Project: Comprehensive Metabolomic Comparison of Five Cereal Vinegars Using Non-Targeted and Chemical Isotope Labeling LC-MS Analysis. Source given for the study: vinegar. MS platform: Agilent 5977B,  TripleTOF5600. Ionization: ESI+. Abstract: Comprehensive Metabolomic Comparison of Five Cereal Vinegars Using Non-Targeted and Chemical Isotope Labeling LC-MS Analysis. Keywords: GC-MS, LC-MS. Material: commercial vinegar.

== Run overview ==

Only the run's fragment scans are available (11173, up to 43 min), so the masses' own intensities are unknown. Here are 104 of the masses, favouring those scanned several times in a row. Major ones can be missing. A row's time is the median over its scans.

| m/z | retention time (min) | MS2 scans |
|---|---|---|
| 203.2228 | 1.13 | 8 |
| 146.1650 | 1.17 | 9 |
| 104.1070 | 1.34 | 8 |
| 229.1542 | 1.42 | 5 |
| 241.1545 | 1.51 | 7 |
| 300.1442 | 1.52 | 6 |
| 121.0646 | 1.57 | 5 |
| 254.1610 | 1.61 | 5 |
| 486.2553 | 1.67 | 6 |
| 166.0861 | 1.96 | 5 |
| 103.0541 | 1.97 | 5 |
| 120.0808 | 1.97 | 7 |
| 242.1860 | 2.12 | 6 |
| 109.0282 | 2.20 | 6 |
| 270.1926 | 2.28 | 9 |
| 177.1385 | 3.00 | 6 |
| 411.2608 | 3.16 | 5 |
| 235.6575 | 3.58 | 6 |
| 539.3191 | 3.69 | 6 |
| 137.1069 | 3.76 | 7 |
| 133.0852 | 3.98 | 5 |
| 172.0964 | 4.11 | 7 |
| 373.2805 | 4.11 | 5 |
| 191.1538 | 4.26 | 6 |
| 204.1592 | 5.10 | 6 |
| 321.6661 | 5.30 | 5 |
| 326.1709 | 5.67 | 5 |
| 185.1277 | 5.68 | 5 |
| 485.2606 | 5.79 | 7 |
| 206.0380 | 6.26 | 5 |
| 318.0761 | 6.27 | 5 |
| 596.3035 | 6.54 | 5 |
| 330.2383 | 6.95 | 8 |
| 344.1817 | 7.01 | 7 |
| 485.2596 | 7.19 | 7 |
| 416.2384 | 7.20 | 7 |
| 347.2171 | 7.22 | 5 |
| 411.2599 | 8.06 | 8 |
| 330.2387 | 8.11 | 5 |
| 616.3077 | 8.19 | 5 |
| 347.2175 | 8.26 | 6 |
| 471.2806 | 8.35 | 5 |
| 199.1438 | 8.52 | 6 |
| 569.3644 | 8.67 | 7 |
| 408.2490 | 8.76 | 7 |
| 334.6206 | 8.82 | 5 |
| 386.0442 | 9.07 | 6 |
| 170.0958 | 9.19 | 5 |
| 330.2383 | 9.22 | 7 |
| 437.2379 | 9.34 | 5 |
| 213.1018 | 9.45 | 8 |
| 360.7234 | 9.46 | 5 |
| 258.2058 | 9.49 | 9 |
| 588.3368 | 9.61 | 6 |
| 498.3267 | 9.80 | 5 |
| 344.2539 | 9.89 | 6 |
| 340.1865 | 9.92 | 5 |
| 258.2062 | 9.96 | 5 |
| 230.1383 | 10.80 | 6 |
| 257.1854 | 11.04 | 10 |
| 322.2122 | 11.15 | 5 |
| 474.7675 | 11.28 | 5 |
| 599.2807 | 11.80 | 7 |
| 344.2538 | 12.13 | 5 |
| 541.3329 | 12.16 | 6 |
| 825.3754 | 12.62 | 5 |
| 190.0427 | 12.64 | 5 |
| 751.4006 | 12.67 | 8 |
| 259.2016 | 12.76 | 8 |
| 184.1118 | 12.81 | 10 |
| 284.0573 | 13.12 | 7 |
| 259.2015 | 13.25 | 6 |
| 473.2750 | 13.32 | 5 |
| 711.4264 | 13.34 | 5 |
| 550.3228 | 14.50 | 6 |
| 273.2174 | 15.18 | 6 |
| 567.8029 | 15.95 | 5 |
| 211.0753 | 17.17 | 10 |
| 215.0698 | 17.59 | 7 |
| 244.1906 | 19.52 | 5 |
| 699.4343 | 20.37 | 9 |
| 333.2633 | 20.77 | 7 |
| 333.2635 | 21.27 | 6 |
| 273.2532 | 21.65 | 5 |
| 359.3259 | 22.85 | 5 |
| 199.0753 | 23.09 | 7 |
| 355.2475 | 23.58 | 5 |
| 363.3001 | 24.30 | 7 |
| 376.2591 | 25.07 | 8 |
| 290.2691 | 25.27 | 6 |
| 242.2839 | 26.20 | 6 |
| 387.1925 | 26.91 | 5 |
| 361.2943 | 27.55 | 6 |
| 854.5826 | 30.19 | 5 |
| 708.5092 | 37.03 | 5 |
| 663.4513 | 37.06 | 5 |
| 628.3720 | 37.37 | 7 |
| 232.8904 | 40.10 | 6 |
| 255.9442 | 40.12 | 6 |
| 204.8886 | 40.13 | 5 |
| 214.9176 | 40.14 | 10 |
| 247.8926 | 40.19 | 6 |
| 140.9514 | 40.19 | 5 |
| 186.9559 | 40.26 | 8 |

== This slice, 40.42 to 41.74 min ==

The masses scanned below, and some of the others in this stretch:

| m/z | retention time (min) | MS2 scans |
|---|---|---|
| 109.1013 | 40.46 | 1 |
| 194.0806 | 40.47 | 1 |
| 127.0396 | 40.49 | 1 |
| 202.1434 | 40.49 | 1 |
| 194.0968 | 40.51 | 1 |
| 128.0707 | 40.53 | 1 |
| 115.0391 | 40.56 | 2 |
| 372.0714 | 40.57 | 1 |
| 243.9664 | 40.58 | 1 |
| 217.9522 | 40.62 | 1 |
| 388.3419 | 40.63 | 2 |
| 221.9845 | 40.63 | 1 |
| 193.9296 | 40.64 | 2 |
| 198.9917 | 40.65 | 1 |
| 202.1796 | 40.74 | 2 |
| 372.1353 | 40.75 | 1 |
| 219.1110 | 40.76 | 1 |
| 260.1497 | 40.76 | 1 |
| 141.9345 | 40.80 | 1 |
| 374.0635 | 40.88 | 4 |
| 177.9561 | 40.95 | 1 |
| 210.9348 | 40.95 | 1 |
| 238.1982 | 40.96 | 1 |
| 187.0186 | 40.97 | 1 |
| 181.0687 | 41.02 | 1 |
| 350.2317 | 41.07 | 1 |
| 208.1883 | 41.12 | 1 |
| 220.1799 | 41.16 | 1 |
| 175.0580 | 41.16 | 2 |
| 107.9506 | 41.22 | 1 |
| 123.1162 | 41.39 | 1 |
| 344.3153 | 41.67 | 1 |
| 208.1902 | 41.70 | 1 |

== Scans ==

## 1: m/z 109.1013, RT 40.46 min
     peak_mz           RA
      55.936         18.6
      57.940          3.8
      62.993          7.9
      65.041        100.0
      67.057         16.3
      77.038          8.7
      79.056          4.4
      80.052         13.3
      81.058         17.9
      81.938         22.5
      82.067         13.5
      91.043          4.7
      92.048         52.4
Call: Tentative composition C8H13+. This spectrum alone may not be enough to confirm it. Some main peaks are unassigned, so the spectrum may be mixed.

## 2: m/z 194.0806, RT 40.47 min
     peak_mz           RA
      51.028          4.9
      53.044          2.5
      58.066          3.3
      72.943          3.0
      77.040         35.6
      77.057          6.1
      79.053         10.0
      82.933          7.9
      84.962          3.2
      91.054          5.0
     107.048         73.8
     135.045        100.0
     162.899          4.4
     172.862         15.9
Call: Composition C10H12NO3+; not identified further.
Annotated peaks: 77.040: C6H5+ | 79.053: C6H7+ | 91.054: C7H7+ | 107.048: C7H7O+ (loss of C3H5NO2) | 135.045: C8H7O2+ (loss of C2H5NO)

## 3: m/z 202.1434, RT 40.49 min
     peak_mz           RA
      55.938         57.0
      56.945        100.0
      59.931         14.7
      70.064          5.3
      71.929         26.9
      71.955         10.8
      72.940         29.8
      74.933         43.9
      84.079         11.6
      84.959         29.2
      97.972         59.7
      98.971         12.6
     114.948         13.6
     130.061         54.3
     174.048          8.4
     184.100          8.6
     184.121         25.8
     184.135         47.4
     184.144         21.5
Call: Tentative composition C10H20NO3+. Some main peaks are unassigned, so the spectrum may be mixed.

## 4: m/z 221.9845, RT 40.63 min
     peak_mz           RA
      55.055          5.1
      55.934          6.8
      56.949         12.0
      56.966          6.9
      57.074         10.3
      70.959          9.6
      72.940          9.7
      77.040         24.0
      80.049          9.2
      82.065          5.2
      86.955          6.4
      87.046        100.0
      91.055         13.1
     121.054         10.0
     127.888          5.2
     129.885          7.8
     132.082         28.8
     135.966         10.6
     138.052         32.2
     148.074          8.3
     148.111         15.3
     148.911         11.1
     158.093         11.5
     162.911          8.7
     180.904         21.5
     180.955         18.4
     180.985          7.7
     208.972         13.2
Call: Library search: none. Formula: undetermined.

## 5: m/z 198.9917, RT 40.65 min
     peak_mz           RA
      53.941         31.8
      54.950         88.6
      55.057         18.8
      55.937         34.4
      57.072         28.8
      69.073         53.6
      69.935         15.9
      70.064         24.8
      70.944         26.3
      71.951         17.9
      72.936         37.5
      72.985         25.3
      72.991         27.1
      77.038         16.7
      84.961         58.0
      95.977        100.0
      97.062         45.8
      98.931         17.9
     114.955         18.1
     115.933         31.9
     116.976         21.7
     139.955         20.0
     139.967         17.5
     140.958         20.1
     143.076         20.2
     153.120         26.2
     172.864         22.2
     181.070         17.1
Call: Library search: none. Formula: undetermined. Fragments with one fitting formula: 72.991 C2HO3+.

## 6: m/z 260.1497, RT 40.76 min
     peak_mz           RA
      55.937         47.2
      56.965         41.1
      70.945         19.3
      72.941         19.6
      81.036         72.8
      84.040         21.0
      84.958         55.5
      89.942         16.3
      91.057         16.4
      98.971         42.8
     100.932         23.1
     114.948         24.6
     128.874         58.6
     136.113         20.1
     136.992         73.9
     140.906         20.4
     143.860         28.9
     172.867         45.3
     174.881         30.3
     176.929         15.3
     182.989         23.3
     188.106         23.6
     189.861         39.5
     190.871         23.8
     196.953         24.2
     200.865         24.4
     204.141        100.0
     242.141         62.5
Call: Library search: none. Formula: undetermined. Losses from the precursor: H2O to 242.141. Fragments with one fitting formula: 136.113 C9H14N+.

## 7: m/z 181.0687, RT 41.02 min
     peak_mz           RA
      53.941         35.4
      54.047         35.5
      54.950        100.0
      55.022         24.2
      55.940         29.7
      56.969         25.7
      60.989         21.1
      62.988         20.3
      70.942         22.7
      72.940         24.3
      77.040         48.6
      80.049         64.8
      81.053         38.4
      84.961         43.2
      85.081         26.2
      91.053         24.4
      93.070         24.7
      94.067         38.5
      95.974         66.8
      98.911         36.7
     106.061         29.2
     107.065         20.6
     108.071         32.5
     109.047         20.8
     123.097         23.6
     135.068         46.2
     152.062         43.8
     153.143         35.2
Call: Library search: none. Formula: undetermined. Fragments with one fitting formula: 93.070 C7H9+.

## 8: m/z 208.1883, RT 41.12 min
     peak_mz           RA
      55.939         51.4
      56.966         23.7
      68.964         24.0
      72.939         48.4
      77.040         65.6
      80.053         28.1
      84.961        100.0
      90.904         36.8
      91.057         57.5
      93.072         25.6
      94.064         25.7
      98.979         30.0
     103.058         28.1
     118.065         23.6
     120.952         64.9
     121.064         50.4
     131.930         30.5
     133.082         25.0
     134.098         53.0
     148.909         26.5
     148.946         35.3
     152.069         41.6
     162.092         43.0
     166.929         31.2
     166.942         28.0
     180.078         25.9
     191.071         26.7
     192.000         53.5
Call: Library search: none. Formula: undetermined.

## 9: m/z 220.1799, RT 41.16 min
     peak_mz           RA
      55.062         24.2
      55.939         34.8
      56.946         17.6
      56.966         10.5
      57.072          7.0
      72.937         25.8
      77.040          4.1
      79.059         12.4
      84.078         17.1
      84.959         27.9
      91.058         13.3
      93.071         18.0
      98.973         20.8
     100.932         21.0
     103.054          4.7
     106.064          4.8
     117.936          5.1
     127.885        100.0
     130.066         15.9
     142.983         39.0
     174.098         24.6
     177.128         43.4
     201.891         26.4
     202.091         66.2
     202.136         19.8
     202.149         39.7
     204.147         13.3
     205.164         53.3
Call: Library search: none. Formula: undetermined. Fragments with one fitting formula: 93.071 C7H9+.

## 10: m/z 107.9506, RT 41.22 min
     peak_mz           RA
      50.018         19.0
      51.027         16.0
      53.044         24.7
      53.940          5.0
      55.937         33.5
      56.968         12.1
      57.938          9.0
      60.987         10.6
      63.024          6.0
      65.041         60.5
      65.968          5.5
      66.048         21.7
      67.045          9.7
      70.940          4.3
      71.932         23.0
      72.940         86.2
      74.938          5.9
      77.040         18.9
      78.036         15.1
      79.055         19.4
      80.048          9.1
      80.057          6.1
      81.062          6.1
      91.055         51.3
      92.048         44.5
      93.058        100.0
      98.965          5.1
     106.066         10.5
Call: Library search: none. Formula: undetermined.

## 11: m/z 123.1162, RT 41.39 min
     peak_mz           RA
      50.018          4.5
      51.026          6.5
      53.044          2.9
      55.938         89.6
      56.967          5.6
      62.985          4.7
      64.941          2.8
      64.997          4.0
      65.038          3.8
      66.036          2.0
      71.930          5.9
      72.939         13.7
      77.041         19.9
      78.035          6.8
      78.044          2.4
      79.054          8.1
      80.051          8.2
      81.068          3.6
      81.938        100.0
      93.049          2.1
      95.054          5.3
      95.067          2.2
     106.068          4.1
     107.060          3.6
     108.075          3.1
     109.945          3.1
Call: Tentative composition C9H15+. This spectrum alone may not be enough to confirm it. Some main peaks are unassigned, so the spectrum may be mixed.

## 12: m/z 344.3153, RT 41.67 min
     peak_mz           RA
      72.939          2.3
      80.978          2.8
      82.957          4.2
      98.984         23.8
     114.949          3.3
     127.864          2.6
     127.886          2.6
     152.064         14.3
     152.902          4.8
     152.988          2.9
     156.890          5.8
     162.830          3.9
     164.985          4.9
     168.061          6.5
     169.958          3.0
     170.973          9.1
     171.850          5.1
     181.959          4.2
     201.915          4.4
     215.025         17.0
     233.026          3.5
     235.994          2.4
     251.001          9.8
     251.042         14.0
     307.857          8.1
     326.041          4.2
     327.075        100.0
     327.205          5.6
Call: Tentative composition C20H42NO3+. Some main peaks are unassigned, so the spectrum may be mixed.

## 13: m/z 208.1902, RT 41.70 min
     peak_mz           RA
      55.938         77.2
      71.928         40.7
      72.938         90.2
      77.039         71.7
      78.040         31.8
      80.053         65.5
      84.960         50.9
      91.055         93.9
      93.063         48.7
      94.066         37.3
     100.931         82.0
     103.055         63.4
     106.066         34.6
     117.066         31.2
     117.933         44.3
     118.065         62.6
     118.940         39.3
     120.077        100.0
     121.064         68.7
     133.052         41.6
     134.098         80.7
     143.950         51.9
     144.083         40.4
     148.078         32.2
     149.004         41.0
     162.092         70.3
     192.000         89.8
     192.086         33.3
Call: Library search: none. Formula: undetermined.

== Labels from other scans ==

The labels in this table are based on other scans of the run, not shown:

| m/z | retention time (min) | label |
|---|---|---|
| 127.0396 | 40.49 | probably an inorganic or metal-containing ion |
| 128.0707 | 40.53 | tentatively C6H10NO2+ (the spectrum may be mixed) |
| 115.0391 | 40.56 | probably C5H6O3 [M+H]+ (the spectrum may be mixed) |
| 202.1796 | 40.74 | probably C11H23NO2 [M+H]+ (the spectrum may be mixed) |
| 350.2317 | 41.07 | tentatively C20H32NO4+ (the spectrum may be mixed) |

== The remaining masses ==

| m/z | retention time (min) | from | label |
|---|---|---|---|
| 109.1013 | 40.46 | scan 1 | tentatively C8H13+ (the spectrum may be mixed) |
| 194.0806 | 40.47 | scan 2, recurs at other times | C10H12NO3+ (perhaps background, or a peak's tail) |
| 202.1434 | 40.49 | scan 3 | tentatively C10H20NO3+ (the spectrum may be mixed) |
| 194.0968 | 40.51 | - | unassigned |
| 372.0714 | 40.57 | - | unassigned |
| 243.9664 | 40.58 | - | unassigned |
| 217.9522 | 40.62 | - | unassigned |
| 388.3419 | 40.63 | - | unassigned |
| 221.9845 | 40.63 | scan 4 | unassigned |
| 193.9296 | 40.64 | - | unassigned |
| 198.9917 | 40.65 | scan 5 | unassigned |
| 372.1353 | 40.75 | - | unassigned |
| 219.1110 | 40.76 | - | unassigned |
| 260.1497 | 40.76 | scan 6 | unassigned |
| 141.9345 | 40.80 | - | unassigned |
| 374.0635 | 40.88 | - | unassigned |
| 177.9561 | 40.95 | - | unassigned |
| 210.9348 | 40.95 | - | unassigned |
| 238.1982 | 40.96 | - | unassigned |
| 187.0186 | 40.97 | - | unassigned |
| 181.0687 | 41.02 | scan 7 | unassigned |
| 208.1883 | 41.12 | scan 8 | unassigned |
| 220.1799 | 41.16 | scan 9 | unassigned |
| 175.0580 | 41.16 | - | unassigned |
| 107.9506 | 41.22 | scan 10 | unassigned |
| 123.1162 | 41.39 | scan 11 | tentatively C9H15+ (the spectrum may be mixed) |
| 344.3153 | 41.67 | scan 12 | tentatively C20H42NO3+ (the spectrum may be mixed) |
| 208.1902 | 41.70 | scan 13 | unassigned |